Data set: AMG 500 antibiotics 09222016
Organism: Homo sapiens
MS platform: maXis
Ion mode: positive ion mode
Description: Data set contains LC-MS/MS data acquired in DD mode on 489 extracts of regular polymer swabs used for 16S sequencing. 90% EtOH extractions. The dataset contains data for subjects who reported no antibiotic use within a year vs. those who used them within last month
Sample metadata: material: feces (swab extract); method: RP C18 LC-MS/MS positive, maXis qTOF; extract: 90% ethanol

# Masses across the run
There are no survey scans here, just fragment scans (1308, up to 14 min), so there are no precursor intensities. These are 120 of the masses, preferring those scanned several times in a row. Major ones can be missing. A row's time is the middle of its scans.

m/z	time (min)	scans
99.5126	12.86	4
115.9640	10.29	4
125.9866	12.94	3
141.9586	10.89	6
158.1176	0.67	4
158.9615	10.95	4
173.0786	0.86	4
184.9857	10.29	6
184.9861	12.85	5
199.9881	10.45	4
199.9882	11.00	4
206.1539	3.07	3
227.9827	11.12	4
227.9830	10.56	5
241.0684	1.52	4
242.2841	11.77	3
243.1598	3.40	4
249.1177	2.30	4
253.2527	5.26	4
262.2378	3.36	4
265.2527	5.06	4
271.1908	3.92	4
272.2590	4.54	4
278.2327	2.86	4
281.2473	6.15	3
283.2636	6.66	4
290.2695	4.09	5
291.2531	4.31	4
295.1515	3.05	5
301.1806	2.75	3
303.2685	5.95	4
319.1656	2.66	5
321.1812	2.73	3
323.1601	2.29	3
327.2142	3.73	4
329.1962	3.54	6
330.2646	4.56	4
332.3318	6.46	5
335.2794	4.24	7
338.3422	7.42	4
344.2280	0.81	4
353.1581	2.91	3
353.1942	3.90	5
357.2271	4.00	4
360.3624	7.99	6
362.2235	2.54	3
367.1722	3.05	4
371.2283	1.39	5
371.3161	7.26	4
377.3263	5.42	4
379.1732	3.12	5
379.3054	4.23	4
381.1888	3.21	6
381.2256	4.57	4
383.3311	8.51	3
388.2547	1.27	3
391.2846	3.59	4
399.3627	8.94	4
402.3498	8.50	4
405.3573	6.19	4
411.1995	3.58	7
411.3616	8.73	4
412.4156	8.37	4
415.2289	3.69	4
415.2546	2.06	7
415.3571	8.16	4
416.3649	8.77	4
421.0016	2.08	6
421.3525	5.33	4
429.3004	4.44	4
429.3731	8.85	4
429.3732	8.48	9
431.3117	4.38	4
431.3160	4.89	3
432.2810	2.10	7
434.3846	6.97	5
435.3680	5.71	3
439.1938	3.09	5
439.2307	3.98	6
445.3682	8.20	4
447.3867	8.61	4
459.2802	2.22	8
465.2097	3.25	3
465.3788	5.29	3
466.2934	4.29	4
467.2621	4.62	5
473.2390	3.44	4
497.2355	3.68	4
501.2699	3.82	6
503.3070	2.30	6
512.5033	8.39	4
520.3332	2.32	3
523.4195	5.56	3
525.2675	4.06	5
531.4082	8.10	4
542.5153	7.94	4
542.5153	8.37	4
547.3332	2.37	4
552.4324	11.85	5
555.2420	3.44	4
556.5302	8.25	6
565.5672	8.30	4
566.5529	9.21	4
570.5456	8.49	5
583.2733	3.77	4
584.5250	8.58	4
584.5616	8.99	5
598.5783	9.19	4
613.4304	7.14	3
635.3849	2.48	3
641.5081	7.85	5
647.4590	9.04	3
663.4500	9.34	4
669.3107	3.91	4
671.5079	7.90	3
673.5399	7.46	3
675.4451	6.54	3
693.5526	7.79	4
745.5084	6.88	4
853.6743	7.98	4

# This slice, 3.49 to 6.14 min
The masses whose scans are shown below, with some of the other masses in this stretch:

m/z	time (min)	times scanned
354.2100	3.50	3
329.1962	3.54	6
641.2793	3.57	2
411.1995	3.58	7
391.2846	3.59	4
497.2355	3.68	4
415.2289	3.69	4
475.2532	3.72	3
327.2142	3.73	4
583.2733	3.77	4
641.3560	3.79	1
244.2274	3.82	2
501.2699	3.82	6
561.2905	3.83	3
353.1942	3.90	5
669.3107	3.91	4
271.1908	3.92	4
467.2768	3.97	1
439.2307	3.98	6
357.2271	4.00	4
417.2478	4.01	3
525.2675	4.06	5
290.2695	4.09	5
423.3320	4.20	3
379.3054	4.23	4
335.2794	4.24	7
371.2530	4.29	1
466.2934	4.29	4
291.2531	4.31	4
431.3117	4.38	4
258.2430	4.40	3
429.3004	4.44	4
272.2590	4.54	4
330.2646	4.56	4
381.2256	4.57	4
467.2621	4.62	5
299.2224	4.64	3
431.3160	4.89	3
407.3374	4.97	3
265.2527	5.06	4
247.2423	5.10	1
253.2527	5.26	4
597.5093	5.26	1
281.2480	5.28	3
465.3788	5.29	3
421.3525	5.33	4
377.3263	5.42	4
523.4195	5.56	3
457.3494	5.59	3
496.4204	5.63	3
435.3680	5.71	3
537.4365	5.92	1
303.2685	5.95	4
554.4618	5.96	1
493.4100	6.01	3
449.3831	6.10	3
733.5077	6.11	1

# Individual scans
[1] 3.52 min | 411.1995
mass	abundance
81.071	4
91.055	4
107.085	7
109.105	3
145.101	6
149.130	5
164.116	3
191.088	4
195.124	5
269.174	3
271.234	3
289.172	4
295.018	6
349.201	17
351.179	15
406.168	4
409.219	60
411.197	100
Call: Ion formula probably C19H32NaO8+.

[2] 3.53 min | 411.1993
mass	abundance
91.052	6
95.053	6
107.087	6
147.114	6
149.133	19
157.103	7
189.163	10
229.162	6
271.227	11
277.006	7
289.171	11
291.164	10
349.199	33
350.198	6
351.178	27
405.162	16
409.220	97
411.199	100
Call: The ion is C19H32NaO8+. This scan alone may not settle the call.

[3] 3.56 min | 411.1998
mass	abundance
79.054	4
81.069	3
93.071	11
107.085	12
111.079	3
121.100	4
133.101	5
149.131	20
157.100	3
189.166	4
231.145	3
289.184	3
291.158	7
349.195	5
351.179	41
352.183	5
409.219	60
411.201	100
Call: Likely formula C19H32O8 ([M+Na]+, ion C19H32NaO8+).
Peak formulas, by exact mass: m/z 411.201 C19H32NaO8+ (precursor); m/z 157.100 C12H13+; m/z 133.101 C10H13+; m/z 111.079 C5H12NaO+; m/z 107.085 C8H11+; m/z 79.054 C6H7+

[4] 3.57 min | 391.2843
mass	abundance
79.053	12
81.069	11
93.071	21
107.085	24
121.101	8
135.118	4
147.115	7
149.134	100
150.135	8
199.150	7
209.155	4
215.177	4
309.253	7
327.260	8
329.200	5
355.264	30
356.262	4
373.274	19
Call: The ion is C24H39O4+. This scan alone may not settle the call.
Peak formulas, by exact mass: m/z 373.274 C24H37O3+ (H2O lost); m/z 355.264 C24H35O2+ (2 H2O lost); m/z 121.101 C9H13+; m/z 107.085 C8H11+; m/z 93.071 C7H9+; m/z 81.069 C6H9+; m/z 79.053 C6H7+

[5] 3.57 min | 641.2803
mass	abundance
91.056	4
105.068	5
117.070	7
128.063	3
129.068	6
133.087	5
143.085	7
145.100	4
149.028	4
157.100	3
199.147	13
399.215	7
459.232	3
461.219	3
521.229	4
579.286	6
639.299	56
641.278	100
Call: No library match. No formula scored well. Small ions: 145.100 C11H13+, 143.085 C11H11+, 133.087 C6H13O3+, 117.070 C9H9+.

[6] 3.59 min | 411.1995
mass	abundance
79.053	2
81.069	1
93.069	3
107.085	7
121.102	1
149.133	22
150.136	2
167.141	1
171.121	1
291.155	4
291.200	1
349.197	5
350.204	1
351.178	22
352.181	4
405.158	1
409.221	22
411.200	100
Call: Likely formula C19H32O8 ([M+Na]+, ion C19H32NaO8+).
Peak formulas, by exact mass: m/z 411.200 C19H32NaO8+ (precursor); m/z 351.178 C17H28NaO6+ (C2H4O2 lost); m/z 349.197 C18H30NaO5+ (CH2O3 lost); m/z 291.155 C15H24NaO4+ (C4H8O4 lost); m/z 167.141 C9H20NaO+; m/z 149.133 C11H17+; m/z 121.102 C9H13+; m/z 107.085 C8H11+; m/z 93.069 C7H9+; m/z 81.069 C6H9+

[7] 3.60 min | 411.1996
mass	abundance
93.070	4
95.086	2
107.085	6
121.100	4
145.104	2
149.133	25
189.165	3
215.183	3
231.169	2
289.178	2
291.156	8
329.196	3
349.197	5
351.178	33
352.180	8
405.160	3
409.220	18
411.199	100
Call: Likely formula C19H32O8 ([M+Na]+, ion C19H32NaO8+).
Peak formulas, by exact mass: m/z 411.199 C19H32NaO8+ (precursor); m/z 351.178 C17H28NaO6+ (C2H4O2 lost); m/z 349.197 C18H30NaO5+ (CH2O3 lost); m/z 329.196 C17H29O6+ (C2H3NaO2 lost); m/z 291.156 C15H24NaO4+ (C4H8O4 lost); m/z 107.085 C8H11+; m/z 95.086 C7H11+; m/z 93.070 C7H9+

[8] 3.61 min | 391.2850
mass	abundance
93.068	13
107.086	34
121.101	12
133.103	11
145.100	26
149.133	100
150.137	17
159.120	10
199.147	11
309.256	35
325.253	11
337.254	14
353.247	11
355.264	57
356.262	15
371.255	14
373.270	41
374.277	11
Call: Likely formula C24H38O4 ([M+H]+, ion C24H39O4+). Class: Steroids and steroid derivatives.
Peak formulas, by exact mass: m/z 355.264 C24H35O2+ (2 H2O lost); m/z 337.254 C24H33O+ (3 H2O lost); m/z 325.253 C23H33O+; m/z 309.256 C23H33+; m/z 199.147 C15H19+ (C9H20O4 lost); m/z 149.133 C11H17+; m/z 145.100 C11H13+; m/z 121.101 C9H13+; m/z 107.086 C8H11+
Structure candidates for C24H38O4 [M+H]+, most likely first: 12-Ketolithocholic acid, CC(CCC(=O)O)C1CCC2C3CCC4CC(O)CCC4(C)C3CC(=O)C12C, p=20%; 3beta-Hydroxy-11-oxo-5beta-cholan-24-oic Acid, CC(CCC(=O)O)C1CCC2C3CCC4CC(O)CCC4(C)C3C(=O)CC12C, p=6%; 3a,7k-chenodeoxy-cholic-acid, CC(CCC(=O)O)C1CCC2C3C(=O)CC4CC(O)CCC4(C)C3CCC12C, p=6%; 7beta-Hydroxy-12-oxo-5beta-cholan-24-oic Acid, CC(CCC(=O)O)C1CCC2C3C(O)CC4CCCCC4(C)C3CC(=O)C12C, p=3%; something else, p=65%

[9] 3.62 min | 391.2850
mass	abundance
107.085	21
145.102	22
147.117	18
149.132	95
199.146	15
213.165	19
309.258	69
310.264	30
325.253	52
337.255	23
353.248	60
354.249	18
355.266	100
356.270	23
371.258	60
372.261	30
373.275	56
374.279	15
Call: The ion is C24H39O4+.

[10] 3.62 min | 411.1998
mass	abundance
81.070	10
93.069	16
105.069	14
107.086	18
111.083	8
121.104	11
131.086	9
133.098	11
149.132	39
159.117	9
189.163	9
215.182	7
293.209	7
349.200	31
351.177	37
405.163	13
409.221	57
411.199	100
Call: Likely formula C19H32O8 ([M+Na]+, ion C19H32NaO8+). Class: Carboxylic acids and derivatives. This scan alone may not settle the call.
Peak formulas, by exact mass: m/z 411.199 C19H32NaO8+ (precursor); m/z 351.177 C17H28NaO6+ (C2H4O2 lost); m/z 349.200 C18H30NaO5+ (CH2O3 lost); m/z 189.163 C14H21+; m/z 159.117 C12H15+; m/z 149.132 C11H17+; m/z 131.086 C10H11+; m/z 107.086 C8H11+; m/z 81.070 C6H9+

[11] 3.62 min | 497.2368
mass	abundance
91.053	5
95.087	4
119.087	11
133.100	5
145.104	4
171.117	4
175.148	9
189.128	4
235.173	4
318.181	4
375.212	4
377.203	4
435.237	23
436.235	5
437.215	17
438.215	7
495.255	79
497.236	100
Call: Ion formula probably C23H38NaO10+. This ion alone may not settle the call.

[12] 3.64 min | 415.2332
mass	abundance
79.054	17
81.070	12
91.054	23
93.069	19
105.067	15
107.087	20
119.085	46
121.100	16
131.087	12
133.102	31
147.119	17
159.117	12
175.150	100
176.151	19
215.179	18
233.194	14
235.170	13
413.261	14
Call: Likely formula C21H34O8 ([M+H]+, ion C21H35O8+).

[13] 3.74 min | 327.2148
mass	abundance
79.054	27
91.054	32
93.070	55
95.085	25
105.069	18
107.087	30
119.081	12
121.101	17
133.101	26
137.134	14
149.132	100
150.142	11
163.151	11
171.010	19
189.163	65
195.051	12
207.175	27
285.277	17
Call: Likely formula C18H30O5 ([M+H]+, ion C18H31O5+).
Peak formulas, by exact mass: m/z 207.175 C14H23O+ (C4H8O4 lost); m/z 189.163 C14H21+ (C4H10O5 lost); m/z 149.132 C11H17+ (C7H14O5 lost); m/z 133.101 C10H13+ (C8H18O5 lost); m/z 121.101 C9H13+; m/z 105.069 C8H9+; m/z 95.085 C7H11+; m/z 93.070 C7H9+; m/z 91.054 C7H7+; m/z 79.054 C6H7+

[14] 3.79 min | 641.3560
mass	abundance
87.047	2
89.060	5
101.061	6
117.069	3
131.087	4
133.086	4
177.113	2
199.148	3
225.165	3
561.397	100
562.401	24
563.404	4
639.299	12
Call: Ion formula probably C28H58NaO12S+. This ion alone may not settle the call.
Peak formulas, by exact mass: m/z 561.397 C28H58NaO9+ (SO3 lost); m/z 89.060 C4H9O2+

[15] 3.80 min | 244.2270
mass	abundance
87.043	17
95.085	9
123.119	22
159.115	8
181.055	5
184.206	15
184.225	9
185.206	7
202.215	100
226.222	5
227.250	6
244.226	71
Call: Likely formula C14H29NO2 ([M+H]+, ion C14H30NO2+).
Peak formulas, by exact mass: m/z 244.226 C14H30NO2+ (precursor); m/z 202.215 C12H28NO+ (C2H2O lost); m/z 184.206 C12H26N+ (C2H4O2 lost); m/z 95.085 C7H11+; m/z 87.043 C4H7O2+ (C10H23N lost)
Structure candidates for C14H29NO2 [M+H]+, most likely first: CCCCCCCCCCN(CCO)C(C)=O (in silico), p=21%; something else, p=79%

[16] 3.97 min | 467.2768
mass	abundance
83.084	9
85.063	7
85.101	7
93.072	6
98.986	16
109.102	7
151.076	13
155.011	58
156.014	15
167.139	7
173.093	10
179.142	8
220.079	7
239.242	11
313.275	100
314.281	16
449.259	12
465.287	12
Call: Ion formula probably C22H44O8P+.
Peak formulas, by exact mass: m/z 313.275 C19H37O3+ (C3H7O5P lost); m/z 179.142 C12H19O+; m/z 155.011 C3H8O5P+; m/z 151.076 C9H11O2+; m/z 85.101 C6H13+

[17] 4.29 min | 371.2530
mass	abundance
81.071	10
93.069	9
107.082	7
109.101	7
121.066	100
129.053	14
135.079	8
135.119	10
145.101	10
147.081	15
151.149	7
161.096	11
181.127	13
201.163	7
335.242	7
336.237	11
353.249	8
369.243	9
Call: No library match. Formula candidates: C19H35N2O5+, score 0.12. Small ions: 151.149 C11H19+, 145.101 C11H13+, 121.066 C8H9O+, 109.101 C8H13+, 93.069 C7H9+.

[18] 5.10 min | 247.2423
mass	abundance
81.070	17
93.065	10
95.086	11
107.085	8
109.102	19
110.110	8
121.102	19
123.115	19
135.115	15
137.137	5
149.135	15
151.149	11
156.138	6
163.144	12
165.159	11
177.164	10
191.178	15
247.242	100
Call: The ion is C18H31+. This scan alone may not settle the call.

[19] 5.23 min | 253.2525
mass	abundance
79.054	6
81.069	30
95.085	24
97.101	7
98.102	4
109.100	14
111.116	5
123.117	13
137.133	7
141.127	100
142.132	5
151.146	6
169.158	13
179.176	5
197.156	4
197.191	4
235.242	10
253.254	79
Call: The ion is C17H33O+.
Peak formulas, by exact mass: m/z 253.254 C17H33O+ (precursor); m/z 235.242 C17H31+ (H2O lost); m/z 169.158 C11H21O+ (C6H12 lost); m/z 141.127 C9H17O+ (C8H16 lost); m/z 137.133 C10H17+ (C7H16O lost); m/z 123.117 C9H15+ (C8H18O lost); m/z 111.116 C8H15+ (C9H18O lost); m/z 109.100 C8H13+ (C9H20O lost); m/z 97.101 C7H13+ (C10H20O lost); m/z 95.085 C7H11+ (C10H22O lost); m/z 81.069 C6H9+ (C11H24O lost); m/z 79.054 C6H7+

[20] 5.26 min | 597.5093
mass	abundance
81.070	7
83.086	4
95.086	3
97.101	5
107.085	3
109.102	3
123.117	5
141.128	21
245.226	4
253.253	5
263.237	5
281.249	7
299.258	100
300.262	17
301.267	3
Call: The ion is C36H69O6+.
Peak formulas, by exact mass: m/z 299.258 C18H35O3+; m/z 281.249 C18H33O2+; m/z 263.237 C18H31O+; m/z 253.253 C17H33O+; m/z 245.226 C18H29+; m/z 141.128 C9H17O+; m/z 123.117 C9H15+; m/z 97.101 C7H13+; m/z 81.070 C6H9+

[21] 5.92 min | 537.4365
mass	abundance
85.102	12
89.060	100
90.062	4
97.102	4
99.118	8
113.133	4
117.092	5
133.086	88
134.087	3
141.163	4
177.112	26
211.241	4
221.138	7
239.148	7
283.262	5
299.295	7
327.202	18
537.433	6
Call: Likely formula C29H60O8 ([M+H]+, ion C29H61O8+).
Peak formulas, by exact mass: m/z 537.433 C29H61O8+ (precursor); m/z 327.202 C14H31O8+; m/z 299.295 C19H39O2+; m/z 283.262 C18H35O2+; m/z 239.148 C10H23O6+; m/z 211.241 C15H31+; m/z 141.163 C10H21+; m/z 117.092 C6H13O2+; m/z 85.102 C6H13+
Structure candidates for C29H60O8 [M+H]+, most likely first: CCCCCCCCCCCCCCCOCCOCCOCCOCCOCCOCCOCCO, p=37%; CC(C)CCCC(C)CCCC(C)CCOCCOCCOCCOCCOCCOCCOCCO, p=3%; something else, p=60%

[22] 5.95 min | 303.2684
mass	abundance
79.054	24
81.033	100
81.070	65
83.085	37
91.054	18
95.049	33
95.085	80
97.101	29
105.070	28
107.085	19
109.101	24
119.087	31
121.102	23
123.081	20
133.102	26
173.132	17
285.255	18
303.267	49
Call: The ion is C21H35O+.
Peak formulas, by exact mass: m/z 303.267 C21H35O+ (precursor); m/z 173.132 C13H17+ (C8H18O lost); m/z 133.102 C10H13+ (C11H22O lost); m/z 123.081 C8H11O+ (C13H24 lost); m/z 121.102 C9H13+ (C12H22O lost); m/z 109.101 C8H13+ (C13H22O lost); m/z 107.085 C8H11+ (C13H24O lost); m/z 105.070 C8H9+ (C13H26O lost); m/z 97.101 C7H13+; m/z 95.085 C7H11+; m/z 95.049 C6H7O+; m/z 91.054 C7H7+; m/z 83.085 C6H11+; m/z 81.070 C6H9+; m/z 81.033 C5H5O+; m/z 79.054 C6H7+
Structure candidates for C21H34O [M+H]+, most likely first: 2-[(8Z,11Z)-heptadeca-8,11-dienyl]furan, CCCCCC=CCC=CCCCCCCCc1ccco1, p=11%; something else, p=89%

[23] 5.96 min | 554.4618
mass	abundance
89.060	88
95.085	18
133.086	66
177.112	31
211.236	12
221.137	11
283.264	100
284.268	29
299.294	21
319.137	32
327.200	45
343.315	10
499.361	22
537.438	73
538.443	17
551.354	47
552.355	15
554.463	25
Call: Elutes with scan 21, and together they fit one molecule, C29H60O8, as [M+H]+ there and [M+NH4]+ here. So this ion is probably C29H64NO8+.
Peak formulas, by exact mass: m/z 554.463 C29H64NO8+ (precursor); m/z 537.438 C29H61O8+ (NH3 lost); m/z 327.200 C14H31O8+; m/z 299.294 C19H39O2+; m/z 283.264 C18H35O2+; m/z 95.085 C7H11+
Structure candidates for C29H60O8 [M+NH4]+, most likely first: CCCCCCCCCCCCCCCOCCOCCOCCOCCOCCOCCOCCO, p=32%; something else, p=68%

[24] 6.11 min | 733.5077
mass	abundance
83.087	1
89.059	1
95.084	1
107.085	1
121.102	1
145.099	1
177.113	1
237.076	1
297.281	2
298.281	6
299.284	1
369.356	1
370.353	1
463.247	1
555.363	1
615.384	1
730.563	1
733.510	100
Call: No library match. No formula scored well. Small ions: 107.085 C8H11+, 89.059 C4H9O2+.

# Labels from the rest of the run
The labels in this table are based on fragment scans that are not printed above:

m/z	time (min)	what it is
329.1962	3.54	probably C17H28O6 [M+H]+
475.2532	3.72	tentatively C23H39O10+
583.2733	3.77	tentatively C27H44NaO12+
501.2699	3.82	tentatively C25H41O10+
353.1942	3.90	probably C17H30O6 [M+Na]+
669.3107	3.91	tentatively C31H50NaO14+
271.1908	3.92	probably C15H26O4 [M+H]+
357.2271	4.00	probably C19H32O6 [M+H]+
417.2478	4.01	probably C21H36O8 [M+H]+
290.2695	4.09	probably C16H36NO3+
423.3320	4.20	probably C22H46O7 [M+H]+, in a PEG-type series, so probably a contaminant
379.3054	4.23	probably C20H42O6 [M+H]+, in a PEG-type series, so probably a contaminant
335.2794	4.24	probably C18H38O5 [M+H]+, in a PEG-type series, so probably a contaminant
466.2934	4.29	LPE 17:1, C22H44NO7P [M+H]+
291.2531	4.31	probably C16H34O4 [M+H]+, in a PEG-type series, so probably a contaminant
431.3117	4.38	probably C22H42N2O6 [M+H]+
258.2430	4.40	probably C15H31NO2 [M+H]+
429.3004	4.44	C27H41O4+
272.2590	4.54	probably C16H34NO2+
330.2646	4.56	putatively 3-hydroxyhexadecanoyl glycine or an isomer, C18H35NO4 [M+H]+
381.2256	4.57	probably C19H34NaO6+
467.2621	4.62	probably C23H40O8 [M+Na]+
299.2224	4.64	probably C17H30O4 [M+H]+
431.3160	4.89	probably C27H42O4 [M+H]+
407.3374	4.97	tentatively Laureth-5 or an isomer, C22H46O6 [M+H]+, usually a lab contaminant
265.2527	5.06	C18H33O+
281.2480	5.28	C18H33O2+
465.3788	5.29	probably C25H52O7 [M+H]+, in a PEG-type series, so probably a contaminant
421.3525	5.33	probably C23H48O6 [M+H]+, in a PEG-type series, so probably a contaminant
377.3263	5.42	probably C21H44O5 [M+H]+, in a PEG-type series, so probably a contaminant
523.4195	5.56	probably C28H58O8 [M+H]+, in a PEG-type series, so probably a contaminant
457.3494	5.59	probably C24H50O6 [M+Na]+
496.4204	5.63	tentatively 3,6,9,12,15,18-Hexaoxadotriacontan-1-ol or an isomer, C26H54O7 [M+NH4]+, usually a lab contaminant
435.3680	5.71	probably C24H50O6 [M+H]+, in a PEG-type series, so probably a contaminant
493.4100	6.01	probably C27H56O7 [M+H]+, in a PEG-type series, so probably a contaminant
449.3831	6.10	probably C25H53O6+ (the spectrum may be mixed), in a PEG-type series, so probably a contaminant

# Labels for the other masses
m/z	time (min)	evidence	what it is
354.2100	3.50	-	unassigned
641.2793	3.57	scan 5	unassigned
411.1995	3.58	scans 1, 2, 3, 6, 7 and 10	probably C19H32O8 [M+Na]+
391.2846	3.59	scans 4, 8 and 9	probably C24H38O4 [M+H]+
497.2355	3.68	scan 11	tentatively C23H38NaO10+
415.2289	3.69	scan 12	probably C21H34O8 [M+H]+
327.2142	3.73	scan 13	probably C18H30O5 [M+H]+
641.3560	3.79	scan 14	tentatively C28H58NaO12S+
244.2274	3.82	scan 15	probably C14H29NO2 [M+H]+
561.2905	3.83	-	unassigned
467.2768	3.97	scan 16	tentatively C22H44O8P+
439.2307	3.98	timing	probably [M+Na]+ of the molecule that gives 417.2478 (C21H36O8)
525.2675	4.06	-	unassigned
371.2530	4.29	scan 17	unassigned
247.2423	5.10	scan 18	probably C18H31+
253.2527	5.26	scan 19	C17H33O+
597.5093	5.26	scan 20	C36H69O6+
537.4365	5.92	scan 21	probably C29H60O8 [M+H]+, in a PEG-type series, so probably a contaminant
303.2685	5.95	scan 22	C21H35O+
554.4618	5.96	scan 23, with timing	probably [M+NH4]+ of the molecule that gives 537.4365 (C29H60O8), in a PEG-type series, so probably a contaminant
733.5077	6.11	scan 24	unassigned

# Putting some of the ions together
- At 4.01 min, 2 masses probably come from one molecule, C21H36O8: 417.2478 [M+H]+ and 439.2307 [M+Na]+.
- At 5.92 min, 2 masses probably come from one molecule, C29H60O8, in a PEG-type series, so probably a contaminant: 537.4365 [M+H]+ and 554.4618 [M+NH4]+.